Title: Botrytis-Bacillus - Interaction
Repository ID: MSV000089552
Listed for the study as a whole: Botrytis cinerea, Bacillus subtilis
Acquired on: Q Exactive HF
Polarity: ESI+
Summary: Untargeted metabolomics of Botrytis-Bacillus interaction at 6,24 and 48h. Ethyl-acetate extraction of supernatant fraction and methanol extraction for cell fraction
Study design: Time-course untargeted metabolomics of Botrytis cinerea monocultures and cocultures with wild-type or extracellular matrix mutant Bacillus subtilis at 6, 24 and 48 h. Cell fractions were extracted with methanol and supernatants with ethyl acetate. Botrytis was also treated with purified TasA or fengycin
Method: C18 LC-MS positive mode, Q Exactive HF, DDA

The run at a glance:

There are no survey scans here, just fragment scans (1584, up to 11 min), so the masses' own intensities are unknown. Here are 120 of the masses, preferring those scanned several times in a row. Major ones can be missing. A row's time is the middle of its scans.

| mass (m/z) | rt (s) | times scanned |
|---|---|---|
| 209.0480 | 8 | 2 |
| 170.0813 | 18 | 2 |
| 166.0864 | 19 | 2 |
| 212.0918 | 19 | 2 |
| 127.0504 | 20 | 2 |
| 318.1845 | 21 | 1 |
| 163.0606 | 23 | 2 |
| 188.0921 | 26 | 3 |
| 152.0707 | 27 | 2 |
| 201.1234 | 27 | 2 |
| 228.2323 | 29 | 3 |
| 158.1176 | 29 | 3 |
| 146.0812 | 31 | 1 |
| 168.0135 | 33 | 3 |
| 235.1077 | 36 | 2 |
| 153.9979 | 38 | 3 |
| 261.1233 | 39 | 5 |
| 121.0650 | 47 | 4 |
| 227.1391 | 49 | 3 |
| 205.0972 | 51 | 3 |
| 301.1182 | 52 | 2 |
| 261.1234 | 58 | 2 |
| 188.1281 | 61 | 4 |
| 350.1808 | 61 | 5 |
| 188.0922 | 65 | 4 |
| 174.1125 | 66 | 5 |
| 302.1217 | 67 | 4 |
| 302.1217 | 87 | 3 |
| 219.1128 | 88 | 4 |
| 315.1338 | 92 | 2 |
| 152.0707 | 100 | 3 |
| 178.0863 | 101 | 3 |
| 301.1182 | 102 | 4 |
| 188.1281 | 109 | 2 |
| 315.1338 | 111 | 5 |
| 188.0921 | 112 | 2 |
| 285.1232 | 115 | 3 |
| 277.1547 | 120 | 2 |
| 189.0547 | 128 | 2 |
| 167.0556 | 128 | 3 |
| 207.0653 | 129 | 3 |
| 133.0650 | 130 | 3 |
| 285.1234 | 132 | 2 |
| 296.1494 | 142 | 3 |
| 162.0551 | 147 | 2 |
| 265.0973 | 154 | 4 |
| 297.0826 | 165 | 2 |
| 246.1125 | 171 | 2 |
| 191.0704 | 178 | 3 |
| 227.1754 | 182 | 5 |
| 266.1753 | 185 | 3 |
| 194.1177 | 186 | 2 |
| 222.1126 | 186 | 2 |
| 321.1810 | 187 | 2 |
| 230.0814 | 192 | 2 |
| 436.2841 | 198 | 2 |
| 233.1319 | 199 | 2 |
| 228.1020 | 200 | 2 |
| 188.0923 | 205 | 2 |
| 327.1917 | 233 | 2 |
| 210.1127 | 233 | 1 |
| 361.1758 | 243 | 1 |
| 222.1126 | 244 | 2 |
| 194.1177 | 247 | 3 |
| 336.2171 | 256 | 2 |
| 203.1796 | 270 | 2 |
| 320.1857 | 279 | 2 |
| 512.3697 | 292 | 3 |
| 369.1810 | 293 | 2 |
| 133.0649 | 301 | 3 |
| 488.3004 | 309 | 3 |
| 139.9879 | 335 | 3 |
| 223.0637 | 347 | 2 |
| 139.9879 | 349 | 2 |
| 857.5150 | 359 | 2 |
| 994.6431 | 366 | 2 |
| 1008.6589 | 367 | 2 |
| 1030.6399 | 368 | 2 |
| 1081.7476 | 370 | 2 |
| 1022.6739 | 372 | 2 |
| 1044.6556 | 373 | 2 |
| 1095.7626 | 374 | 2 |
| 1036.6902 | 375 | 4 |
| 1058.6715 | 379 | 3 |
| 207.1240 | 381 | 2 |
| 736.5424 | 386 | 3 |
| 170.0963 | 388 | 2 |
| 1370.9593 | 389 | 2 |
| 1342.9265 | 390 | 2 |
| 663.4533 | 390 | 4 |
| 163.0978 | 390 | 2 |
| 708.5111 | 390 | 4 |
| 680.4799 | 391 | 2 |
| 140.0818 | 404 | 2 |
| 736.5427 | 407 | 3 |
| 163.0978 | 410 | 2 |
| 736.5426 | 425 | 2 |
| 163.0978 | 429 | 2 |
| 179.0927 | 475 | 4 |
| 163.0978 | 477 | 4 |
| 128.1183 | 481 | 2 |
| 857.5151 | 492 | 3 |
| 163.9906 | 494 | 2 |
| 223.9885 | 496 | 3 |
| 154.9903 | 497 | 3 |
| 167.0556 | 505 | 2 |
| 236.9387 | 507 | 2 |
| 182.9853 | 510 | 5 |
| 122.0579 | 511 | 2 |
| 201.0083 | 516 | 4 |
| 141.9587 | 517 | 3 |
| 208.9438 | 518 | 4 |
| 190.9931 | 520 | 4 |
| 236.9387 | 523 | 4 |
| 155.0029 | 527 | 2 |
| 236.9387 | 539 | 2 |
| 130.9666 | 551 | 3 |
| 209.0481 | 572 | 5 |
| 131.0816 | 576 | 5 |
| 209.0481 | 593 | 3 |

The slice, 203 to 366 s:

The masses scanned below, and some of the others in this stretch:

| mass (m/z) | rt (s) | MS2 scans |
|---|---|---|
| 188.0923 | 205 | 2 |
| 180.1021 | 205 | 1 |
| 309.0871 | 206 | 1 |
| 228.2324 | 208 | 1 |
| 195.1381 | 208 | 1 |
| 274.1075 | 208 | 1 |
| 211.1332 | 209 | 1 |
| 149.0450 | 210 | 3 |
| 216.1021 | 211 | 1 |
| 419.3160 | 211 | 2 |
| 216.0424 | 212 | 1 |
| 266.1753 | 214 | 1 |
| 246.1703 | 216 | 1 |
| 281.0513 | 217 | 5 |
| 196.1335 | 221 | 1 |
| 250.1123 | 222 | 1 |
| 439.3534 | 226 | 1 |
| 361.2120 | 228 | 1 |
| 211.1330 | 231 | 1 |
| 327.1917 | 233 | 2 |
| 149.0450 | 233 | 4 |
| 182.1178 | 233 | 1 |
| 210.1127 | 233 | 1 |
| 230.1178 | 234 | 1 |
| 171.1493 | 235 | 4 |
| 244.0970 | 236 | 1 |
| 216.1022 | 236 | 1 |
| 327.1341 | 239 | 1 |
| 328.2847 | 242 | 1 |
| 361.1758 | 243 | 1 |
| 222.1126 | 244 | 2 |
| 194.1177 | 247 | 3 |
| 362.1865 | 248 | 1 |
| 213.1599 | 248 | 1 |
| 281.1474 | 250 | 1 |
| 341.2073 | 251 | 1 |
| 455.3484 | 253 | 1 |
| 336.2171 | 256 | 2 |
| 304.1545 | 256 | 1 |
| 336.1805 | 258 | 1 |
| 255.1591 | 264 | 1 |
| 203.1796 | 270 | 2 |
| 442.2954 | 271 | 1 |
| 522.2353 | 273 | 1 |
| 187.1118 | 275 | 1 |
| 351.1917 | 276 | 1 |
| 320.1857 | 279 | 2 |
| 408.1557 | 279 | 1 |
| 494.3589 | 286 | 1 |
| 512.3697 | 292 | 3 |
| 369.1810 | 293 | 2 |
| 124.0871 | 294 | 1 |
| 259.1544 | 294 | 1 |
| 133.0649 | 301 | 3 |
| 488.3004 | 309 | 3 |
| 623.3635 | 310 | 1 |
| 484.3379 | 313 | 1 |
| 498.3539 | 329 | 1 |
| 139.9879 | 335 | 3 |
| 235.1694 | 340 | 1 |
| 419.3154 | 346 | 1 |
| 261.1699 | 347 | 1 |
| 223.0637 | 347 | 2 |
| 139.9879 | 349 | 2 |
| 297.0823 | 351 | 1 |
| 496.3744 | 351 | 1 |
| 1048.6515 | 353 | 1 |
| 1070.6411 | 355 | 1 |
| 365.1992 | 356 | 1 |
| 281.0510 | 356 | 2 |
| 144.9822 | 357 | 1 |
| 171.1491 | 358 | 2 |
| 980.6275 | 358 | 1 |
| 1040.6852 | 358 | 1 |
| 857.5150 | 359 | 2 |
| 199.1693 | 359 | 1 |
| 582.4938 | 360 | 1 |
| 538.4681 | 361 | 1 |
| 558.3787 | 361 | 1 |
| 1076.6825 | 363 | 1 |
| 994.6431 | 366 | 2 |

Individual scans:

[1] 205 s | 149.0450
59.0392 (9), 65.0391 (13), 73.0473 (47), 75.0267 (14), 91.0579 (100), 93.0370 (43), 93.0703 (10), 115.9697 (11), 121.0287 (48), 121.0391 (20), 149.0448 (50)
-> Ion formula probably C5H9O5+. This scan alone may not settle the call. Much of the strong signal is not assigned to this ion.

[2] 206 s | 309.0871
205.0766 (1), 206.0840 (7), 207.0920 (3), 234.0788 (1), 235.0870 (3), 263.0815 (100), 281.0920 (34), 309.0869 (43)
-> Likely Flazin, O=C(O)c1cc2c([nH]c3ccccc32)c(-c2ccc(CO)o2)n1 (C17H12N2O4, [M+H]+). (p = 0.76).
Peaks: 263.0815 C16H11N2O2+ (CH2O2 lost); 281.0920 C16H13N2O3+ (CO lost); 309.0869 precursor
Structure candidates for C17H12N2O4 [M+H]+, most likely first: 76% Flazin, O=C(O)c1cc2c([nH]c3ccccc32)c(-c2ccc(CO)o2)n1; 24% something else

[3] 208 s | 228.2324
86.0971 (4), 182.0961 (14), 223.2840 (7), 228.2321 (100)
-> Ion formula probably C14H30NO+.

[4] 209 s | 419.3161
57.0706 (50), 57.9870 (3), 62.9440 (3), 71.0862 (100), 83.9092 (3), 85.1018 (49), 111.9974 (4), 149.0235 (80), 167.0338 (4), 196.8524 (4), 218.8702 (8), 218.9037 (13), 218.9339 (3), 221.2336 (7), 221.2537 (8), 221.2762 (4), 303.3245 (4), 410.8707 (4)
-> Ion C26H43O4+, likely [M+H]+ of C26H42O4; structure open. (p = 0.96).
Peaks: 57.0706 C4H9+; 71.0862 C5H11+; 85.1018 C6H13+; 149.0235 C8H5O3+; 167.0338 C8H7O4+

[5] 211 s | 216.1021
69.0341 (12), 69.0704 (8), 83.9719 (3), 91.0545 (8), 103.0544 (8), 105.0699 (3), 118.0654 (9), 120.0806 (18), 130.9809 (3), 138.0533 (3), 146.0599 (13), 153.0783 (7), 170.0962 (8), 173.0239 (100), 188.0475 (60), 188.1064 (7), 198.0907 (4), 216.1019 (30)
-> Ion formula probably C13H14NO2+. Much of the strong signal is not assigned to this ion.

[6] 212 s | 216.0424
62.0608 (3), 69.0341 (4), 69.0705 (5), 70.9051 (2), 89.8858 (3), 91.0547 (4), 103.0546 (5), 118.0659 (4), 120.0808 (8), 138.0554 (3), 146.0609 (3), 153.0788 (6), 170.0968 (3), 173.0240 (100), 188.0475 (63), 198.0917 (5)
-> [M+H]+ of C9H10ClNO3; a weak lead is N-(4-chloro-2,5-dimethoxyphenyl)formamide, COc1cc(NC=O)c(OC)cc1Cl or something close to it. (p = 0.50).
Peaks: 69.0341 C4H5O+ (C5H6ClNO2 lost); 69.0705 C5H9+ (C4H2ClNO3 lost); 91.0547 C7H7+ (C2H4ClNO3 lost); 103.0546 C8H7+ (CH4ClNO3 lost); 118.0659 C8H8N+ (CH3ClO3 lost); 120.0808 C8H10N+ (CHClO3 lost); 173.0240 C7H8ClNO2+•; 188.0475 C8H11ClNO2+ (CO lost)
Structure candidates for C9H10ClNO3 [M+H]+, most likely first: 34% N-(4-chloro-2,5-dimethoxyphenyl)formamide, COc1cc(NC=O)c(OC)cc1Cl; 66% something else

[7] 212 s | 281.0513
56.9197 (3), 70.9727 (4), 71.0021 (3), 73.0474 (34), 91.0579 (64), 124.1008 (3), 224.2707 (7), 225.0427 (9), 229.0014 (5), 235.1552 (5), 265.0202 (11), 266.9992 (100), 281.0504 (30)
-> Reads as siloxane background ion. (p = 0.95)

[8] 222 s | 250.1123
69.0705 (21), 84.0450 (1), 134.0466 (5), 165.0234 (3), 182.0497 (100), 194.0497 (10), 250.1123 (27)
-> Tentatively N-(3-methylbut-2-enyl)-2-methylsulfanyl-7H-purin-6-amine, CSc1nc(NCC=C(C)C)c2[nH]cnc2n1 (C11H15N5S, [M+H]+). (p = 0.62).
Peaks: 69.0705 C5H9+ (C6H7N5S lost); 134.0466 C5H4N5+ (C6H12S lost); 182.0497 C6H8N5S+ (C5H8 lost); 194.0497 C7H8N5S+ (C4H8 lost); 250.1123 precursor
Structure candidates for C11H15N5S [M+H]+, most likely first: 62% N-(3-methylbut-2-enyl)-2-methylsulfanyl-7H-purin-6-amine, CSc1nc(NCC=C(C)C)c2[nH]cnc2n1; 38% something else

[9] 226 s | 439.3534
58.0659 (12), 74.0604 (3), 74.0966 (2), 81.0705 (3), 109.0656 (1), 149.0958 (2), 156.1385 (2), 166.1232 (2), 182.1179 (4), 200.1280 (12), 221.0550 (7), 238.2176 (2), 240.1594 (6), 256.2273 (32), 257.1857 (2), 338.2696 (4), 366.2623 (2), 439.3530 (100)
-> Tentatively CC1(C)CC2(CC(C)(C)N1)OC1(CCCCCCCCCCC1)N(CC(O)CO)C2=O (C25H46N2O4, [M+H]+). (p = 0.62). Likely class: Azaspirodecane derivatives.
Peaks: 58.0659 C3H8N+; 74.0604 C3H8NO+; 74.0966 C4H12N+; 81.0705 C6H9+; 109.0656 C7H9O+; 149.0958 C10H13O+; 156.1385 C9H18NO+; 166.1232 C10H16NO+; 182.1179 C10H16NO2+; 200.1280 C10H18NO3+; 238.2176 C15H28NO+; 240.1594 C13H22NO3+ (C12H25NO lost); 256.2273 C15H30NO2+ (C10H17NO2 lost); 257.1857 C13H25N2O3+ (C12H22O lost); 338.2696 C20H36NO3+ (C5H11NO lost); 439.3530 precursor
Structure candidates for C25H46N2O4 [M+H]+, most likely first: 62% CC1(C)CC2(CC(C)(C)N1)OC1(CCCCCCCCCCC1)N(CC(O)CO)C2=O; 38% something else

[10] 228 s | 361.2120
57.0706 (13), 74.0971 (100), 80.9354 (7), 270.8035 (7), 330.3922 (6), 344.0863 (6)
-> Ion formula probably C20H29N2O4+. (p = 0.71).
Peaks: 57.0706 C4H9+; 74.0971 C4H12N+

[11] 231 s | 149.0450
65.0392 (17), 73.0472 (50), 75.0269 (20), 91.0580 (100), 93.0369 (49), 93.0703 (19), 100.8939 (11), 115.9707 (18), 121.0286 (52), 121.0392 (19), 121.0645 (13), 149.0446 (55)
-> Ion formula probably C5H9O5+. This scan alone may not settle the call. Much of the strong signal is not assigned to this ion.

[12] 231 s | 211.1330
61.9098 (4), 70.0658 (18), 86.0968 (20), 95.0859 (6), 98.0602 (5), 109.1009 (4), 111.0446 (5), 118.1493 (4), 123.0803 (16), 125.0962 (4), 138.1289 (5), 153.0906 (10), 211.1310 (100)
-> Low-mass fragments fit 125.0962 C8H13O+, 111.0446 C6H7O2+, 109.1009 C8H13+, 95.0859 C7H11+, 86.0968 C5H12N+. Possible markers: 86.0968 (leucine or isoleucine immonium). No confident formula. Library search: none.

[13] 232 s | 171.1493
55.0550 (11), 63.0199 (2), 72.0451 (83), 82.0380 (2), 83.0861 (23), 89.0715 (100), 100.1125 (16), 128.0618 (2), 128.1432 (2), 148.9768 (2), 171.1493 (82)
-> Ion C9H19N2O+, likely [M+H]+ of C9H18N2O; structure open. (p = 0.90).
Peaks: 55.0550 C4H7+ (C5H12N2O lost); 72.0451 C3H6NO+ (C6H13N lost); 83.0861 C6H11+ (C3H8N2O lost); 89.0715 C3H9N2O+ (C6H10 lost); 100.1125 C6H14N+ (C3H5NO lost); 171.1493 precursor
Structure candidates for C9H18N2O [M+H]+, most likely first: 28% 3-Cyclohexyl-1,1-dimethylurea, CN(C)C(=O)NC1CCCCC1; 72% something else

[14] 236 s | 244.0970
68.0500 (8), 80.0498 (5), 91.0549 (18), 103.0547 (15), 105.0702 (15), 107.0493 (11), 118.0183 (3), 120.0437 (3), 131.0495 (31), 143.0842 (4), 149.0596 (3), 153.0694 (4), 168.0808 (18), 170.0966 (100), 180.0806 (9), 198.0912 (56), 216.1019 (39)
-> Likely 2-(2-formylpyrrol-1-yl)-3-phenylpropanoic acid, O=Cc1cccn1C(Cc1ccccc1)C(=O)O (C14H13NO3, [M+H]+). (p = 0.71).
Peaks: 68.0500 C4H6N+ (C10H8O3 lost); 80.0498 C5H6N+ (C9H8O3 lost); 91.0549 C7H7+ benzyl/tropylium; 103.0547 C8H7+ (C6H7NO3 lost); 105.0702 C8H9+ (C6H5NO3 lost); 107.0493 C7H7O+ (C7H7NO2 lost); 131.0495 C9H7O+ (C5H7NO2 lost); 168.0808 C12H10N+ (C2H4O3 lost); 170.0966 C12H12N+ (C2H2O3 lost); 180.0806 C13H10N+ (CH2O2 + H2O lost); 198.0912 C13H12NO+ (CH2O2 lost); 216.1019 C13H14NO2+ (CO lost)
Structure candidates for C14H13NO3 [M+H]+, most likely first: 71% 2-(2-formylpyrrol-1-yl)-3-phenylpropanoic acid, O=Cc1cccn1C(Cc1ccccc1)C(=O)O; 4% O=C(O)C1=CCC2C(Cc3ccccc3)C(=O)N12; 25% something else

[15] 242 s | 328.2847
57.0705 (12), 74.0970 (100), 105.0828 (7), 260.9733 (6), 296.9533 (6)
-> The ion is C19H38NO3+. (p = 0.99).
Peaks: 57.0705 C4H9+; 74.0970 C4H12N+

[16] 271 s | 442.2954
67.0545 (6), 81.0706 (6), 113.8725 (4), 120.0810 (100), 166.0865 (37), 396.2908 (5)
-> Ion C27H40NO4+, likely [M+H]+ of C27H39NO4; structure open. (p = 0.87).
Peaks: 67.0545 C5H7+; 81.0706 C6H9+; 120.0810 C8H10N+; 166.0865 C9H12NO2+; 396.2908 C26H38NO2+ (CH2O2 lost)

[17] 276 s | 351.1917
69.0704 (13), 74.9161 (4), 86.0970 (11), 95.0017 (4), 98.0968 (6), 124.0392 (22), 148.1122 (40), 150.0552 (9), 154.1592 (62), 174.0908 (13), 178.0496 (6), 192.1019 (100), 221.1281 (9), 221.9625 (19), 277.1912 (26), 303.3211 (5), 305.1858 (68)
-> Ion C18H27N2O5+, likely [M+H]+ of C18H26N2O5; structure open. (p = 0.99).
Peaks: 69.0704 C5H9+; 86.0970 C5H12N+; 98.0968 C6H12N+; 124.0392 C6H6NO2+; 148.1122 C10H14N+; 150.0552 C8H8NO2+; 154.1592 C10H20N+ (C8H7NO5 lost); 174.0908 C11H12NO+ (C7H15NO4 lost); 178.0496 C9H8NO3+ (C9H19NO2 lost); 192.1019 C11H14NO2+ (C7H13NO3 lost); 221.1281 C12H17N2O2+ (C6H10O3 lost); 277.1912 C16H25N2O2+ (C2H2O3 lost); 305.1858 C17H25N2O3+ (CH2O2 lost)

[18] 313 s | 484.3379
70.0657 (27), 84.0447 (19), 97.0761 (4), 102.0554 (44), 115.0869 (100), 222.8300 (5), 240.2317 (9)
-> The ion is C25H46N3O6+. (p = 0.95).
Peaks: 70.0657 C4H8N+; 84.0447 C4H6NO+; 97.0761 C5H9N2+; 102.0554 C4H8NO2+; 115.0869 C5H11N2O+; 240.2317 C15H30NO+

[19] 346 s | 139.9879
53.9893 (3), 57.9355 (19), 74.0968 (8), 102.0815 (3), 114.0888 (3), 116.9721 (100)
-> Reads as inorganic or metal-containing ion. This scan alone may not settle the call. (p = 0.78)

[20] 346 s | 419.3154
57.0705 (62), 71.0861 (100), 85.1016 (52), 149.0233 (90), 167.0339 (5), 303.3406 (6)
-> Ion C26H43O4+, likely [M+H]+ of C26H42O4; structure open. (p = 0.98). Likely class: Benzene and substituted derivatives.
Peaks: 57.0705 C4H9+; 71.0861 C5H11+; 85.1016 C6H13+; 149.0233 C8H5O3+; 167.0339 C8H7O4+

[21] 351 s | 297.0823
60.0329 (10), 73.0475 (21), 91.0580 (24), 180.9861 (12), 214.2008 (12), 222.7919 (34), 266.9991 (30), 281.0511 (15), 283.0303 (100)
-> Likely iron adduct ion: FeC10H25O4S+. (p = 0.68)

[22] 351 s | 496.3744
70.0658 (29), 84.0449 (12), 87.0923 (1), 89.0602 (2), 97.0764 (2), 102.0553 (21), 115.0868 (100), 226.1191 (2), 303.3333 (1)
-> Ion formula probably C27H50N3O5+. (p = 0.62).
Peaks: 70.0658 C4H8N+; 84.0449 C4H6NO+; 102.0553 C4H8NO2+; 115.0868 C5H11N2O+

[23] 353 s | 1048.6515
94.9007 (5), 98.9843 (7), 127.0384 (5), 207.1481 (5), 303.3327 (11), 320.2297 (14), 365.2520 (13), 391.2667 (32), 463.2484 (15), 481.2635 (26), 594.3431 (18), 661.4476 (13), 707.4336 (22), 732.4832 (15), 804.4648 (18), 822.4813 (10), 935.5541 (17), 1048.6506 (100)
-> [M+Na]+ of C51H91N7O14; a weak lead is CC(C)CCCCCCCC(O)CC(=O)NC(CCC(=O)O)C(=O)NC(CC(C)C)C(=O)NC(CC(C)C)C(=O)NC(C(=O)NC(CC(=O)O)C(=O)NC(CC(C)C)C(=O)NC(CC(C)C)C(=O)O)C(C)C or something close to it. (p = 0.53).
Peaks: 127.0384 C6H7O3+; 320.2297 C13H30N5O4+; 391.2667 C16H35N6O5+; 1048.6506 precursor

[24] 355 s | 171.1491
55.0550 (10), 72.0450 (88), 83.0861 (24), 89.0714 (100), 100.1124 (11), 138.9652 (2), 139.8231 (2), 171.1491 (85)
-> Ion C9H19N2O+, likely [M+H]+ of C9H18N2O; structure open. (p = 0.90).
Peaks: 55.0550 C4H7+ (C5H12N2O lost); 72.0450 C3H6NO+ (C6H13N lost); 83.0861 C6H11+ (C3H8N2O lost); 89.0714 C3H9N2O+ (C6H10 lost); 100.1124 C6H14N+ (C3H5NO lost); 171.1491 precursor
Structure candidates for C9H18N2O [M+H]+, most likely first: 28% 3-Cyclohexyl-1,1-dimethylurea, CN(C)C(=O)NC1CCCCC1; 72% something else

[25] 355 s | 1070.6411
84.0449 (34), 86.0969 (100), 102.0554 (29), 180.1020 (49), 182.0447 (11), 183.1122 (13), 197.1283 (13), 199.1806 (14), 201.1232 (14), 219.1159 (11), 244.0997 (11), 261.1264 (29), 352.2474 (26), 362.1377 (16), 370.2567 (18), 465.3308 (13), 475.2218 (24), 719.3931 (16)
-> Ion C52H92N7O14S+, likely [M+H]+ of C52H91N7O14S; structure open. (p = 0.79).
Peaks: 84.0449 C4H6NO+; 86.0969 C5H12N+; 102.0554 C4H8NO2+; 182.0447 C8H8NO4+; 183.1122 C7H13N5O+•; 197.1283 C10H17N2O2+; 199.1806 C11H23N2O+; 201.1232 C9H17N2O3+; 219.1159 C9H19N2O2S+; 352.2474 C16H30N7O2+

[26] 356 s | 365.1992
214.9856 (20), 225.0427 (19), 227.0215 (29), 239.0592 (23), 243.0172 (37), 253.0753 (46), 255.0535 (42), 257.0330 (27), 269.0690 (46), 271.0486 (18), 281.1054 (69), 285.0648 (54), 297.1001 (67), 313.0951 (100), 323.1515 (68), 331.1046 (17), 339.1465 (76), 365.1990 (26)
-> Likely iron adduct ion: FeC16H37O5+. (p = 0.78)

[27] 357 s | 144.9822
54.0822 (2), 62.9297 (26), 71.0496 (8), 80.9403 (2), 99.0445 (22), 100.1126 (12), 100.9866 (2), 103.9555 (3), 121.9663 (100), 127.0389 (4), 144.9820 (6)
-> Reads as inorganic or metal-containing ion. (p = 0.80)

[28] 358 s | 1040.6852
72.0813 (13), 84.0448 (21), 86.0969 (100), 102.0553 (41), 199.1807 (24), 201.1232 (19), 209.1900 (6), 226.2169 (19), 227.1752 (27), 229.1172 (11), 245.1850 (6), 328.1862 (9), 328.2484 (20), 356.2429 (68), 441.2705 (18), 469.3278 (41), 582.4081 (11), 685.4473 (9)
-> Ion C52H94N7O14+, likely [M+H]+ of C52H93N7O14; structure open. (p = 0.91). Likely class: Carboxylic acids and derivatives.
Peaks: 72.0813 C4H10N+; 84.0448 C4H6NO+; 86.0969 C5H12N+; 102.0553 C4H8NO2+; 199.1807 C11H23N2O+; 201.1232 C9H17N2O3+; 209.1900 C14H25O+; 226.2169 C14H28NO+; 227.1752 C12H23N2O2+; 229.1172 C8H15N5O3+•; 328.2484 C18H34NO4+; 582.4081 C26H56N5O9+; 685.4473 C32H65N2O13+
Structure candidates for C52H93N7O14 [M+H]+, most likely first: 14% CC(C)CCCCCCCCC(O)CC(=O)NC(CCC(=O)O)C(=O)NC(CC(C)C)C(=O)NC(CC(C)C)C(=O)NC(C(=O)NC(CC(=O)O)C(=O)NC(CC(C)C)C(=O)NC(CC(C)C)C(=O)O)C(C)C; 8% Gageostatin A, CCC(C)CCCCCCCC(O)CC(=O)NC(CCC(=O)O)C(=O)NC(CC(C)C)C(=O)NC(CC(C)C)C(=O)NC(C(=O)NC(CC(=O)O)C(=O)NC(CC(C)C)C(=O)NC(CC(C)C)C(=O)O)C(C)C; 7% CCCCCCCCCCCC(O)CC(=O)NC(CCC(=O)O)C(=O)NC(CC(C)C)C(=O)NC(CC(C)C)C(=O)NC(C(=O)NC(CC(=O)O)C(=O)NC(CC(C)C)C(=O)NC(CC(C)C)C(=O)O)C(C)C; 71% something else

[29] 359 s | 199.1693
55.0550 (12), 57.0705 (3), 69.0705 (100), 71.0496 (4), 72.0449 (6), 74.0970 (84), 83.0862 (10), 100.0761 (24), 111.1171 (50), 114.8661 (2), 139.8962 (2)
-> Ion C12H23O2+, likely [M+H]+ of C12H22O2; structure open. (p = 0.96).
Peaks: 55.0550 C4H7+ (C8H16O2 lost); 69.0705 C5H9+ (C7H14O2 lost); 83.0862 C6H11+ (C6H12O2 lost); 111.1171 C8H15+ (C4H8O2 lost)

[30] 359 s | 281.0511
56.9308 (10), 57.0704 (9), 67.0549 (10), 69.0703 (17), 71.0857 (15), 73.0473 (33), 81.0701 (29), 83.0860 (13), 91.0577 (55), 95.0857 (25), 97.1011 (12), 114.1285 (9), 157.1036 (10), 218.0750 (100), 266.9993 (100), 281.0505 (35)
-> Reads as siloxane background ion. This scan alone may not settle the call. (p = 0.93)

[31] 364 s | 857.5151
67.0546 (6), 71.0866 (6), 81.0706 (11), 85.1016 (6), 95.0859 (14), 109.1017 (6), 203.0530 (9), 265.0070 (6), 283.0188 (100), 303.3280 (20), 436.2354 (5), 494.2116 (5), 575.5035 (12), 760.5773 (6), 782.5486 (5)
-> Ion C43H79NaO13P+, likely [M+Na]+ of C43H79O13P; structure open. This scan alone may not settle the call. (p = 0.91).
Peaks: 67.0546 C5H7+; 71.0866 C5H11+; 81.0706 C6H9+; 85.1016 C6H13+; 95.0859 C7H11+; 109.1017 C8H13+; 203.0530 C6H12NaO6+; 283.0188 C6H13NaO9P+

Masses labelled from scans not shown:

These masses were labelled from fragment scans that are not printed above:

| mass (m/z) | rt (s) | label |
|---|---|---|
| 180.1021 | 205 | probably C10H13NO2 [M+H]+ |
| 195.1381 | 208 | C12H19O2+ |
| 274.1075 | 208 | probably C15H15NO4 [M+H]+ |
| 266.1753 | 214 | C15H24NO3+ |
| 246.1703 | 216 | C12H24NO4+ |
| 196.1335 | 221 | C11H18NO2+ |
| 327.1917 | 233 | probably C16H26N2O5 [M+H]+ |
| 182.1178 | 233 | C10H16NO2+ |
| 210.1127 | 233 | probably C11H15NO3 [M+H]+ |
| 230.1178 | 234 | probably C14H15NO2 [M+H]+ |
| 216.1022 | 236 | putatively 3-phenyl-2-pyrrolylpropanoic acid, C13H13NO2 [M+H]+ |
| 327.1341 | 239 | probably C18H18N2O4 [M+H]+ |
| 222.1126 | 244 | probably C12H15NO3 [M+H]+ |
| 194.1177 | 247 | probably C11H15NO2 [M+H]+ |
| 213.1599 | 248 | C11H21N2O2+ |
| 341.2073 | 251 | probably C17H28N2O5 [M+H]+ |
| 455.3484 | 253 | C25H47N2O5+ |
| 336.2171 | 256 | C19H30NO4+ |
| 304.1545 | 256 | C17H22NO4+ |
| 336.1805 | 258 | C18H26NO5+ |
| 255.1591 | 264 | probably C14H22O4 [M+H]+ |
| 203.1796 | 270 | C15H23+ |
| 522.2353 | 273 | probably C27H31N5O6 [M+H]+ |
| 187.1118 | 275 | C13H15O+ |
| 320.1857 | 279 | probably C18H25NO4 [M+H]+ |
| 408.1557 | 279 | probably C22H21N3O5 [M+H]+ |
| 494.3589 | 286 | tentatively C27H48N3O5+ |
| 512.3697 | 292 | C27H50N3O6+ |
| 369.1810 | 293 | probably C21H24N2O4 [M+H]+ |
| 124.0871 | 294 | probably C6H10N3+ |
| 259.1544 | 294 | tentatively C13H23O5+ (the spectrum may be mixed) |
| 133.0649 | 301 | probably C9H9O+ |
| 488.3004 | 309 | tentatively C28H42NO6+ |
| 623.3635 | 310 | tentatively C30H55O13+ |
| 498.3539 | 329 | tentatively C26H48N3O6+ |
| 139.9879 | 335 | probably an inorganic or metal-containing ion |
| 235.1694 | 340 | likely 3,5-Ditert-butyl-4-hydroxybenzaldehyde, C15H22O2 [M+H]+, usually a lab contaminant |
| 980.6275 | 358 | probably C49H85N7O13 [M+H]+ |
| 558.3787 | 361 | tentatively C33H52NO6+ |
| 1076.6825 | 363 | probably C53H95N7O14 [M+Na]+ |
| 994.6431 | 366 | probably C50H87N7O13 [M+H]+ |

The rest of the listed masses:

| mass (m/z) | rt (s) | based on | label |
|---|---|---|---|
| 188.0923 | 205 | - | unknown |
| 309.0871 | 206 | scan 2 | likely Flazin, C17H12N2O4 [M+H]+ |
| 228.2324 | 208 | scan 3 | tentatively C14H30NO+ |
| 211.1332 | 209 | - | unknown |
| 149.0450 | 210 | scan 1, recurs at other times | tentatively C5H9O5+ (the spectrum may be mixed) (perhaps background, or a peak's tail) |
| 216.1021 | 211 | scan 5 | tentatively C13H14NO2+ (the spectrum may be mixed) |
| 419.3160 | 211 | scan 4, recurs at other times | probably C26H42O4 [M+H]+ (perhaps background, or a peak's tail) |
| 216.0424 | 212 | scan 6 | tentatively N-(4-chloro-2,5-dimethoxyphenyl)formamide or an isomer, C9H10ClNO3 [M+H]+ |
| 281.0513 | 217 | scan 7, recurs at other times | probably a siloxane background ion (perhaps background, or a peak's tail) |
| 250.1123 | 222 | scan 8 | tentatively N-(3-methylbut-2-enyl)-2-methylsulfanyl-7H-purin-6-amine, C11H15N5S [M+H]+ |
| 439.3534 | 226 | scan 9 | tentatively CC1(C)CC2(CC(C)(C)N1)OC1(CCCCCCCCCCC1)N(CC(O)CO)C2=O, C25H46N2O4 [M+H]+, usually a lab contaminant |
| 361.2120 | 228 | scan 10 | tentatively C20H29N2O4+ |
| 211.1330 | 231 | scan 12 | unknown |
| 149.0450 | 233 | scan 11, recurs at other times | tentatively C5H9O5+ (the spectrum may be mixed) (perhaps background, or a peak's tail) |
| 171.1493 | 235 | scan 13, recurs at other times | probably C9H18N2O [M+H]+ (perhaps background, or a peak's tail) |
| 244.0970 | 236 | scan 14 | likely 2-(2-formylpyrrol-1-yl)-3-phenylpropanoic acid, C14H13NO3 [M+H]+ |
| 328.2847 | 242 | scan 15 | C19H38NO3+ |
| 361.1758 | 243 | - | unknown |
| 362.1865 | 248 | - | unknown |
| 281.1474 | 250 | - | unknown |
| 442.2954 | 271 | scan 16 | probably C27H39NO4 [M+H]+ |
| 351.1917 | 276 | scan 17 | probably C18H26N2O5 [M+H]+ |
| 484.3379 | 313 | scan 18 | C25H46N3O6+ |
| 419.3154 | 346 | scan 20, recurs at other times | probably C26H42O4 [M+H]+ (perhaps background, or a peak's tail) |
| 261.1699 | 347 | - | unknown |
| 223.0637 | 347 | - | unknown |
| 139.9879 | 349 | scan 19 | probably an inorganic or metal-containing ion |
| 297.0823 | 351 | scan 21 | probably an iron adduct ion |
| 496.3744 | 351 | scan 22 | tentatively C27H50N3O5+ |
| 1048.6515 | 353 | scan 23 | tentatively CC(C)CCCCCCCC(O)CC(=O)NC(CCC(=O)O)C(=O)NC(CC(C)C)C(=O)NC(CC(C)C)C(=O)NC(C(=O)NC(CC(=O)O)C(=O)NC(CC(C)C)C(=O)NC(CC(C)C)C(=O)O)C(C)C or an isomer, C51H91N7O14 [M+Na]+ |
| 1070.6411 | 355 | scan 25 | probably C52H91N7O14S [M+H]+ |
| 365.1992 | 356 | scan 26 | probably an iron adduct ion |
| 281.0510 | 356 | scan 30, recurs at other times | probably a siloxane background ion (perhaps background, or a peak's tail) |
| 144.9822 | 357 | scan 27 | probably an inorganic or metal-containing ion |
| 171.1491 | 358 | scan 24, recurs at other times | probably C9H18N2O [M+H]+ (perhaps background, or a peak's tail) |
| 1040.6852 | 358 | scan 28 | probably C52H93N7O14 [M+H]+ |
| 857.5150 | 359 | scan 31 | probably C43H79O13P [M+Na]+ |
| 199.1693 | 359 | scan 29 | probably C12H22O2 [M+H]+ |
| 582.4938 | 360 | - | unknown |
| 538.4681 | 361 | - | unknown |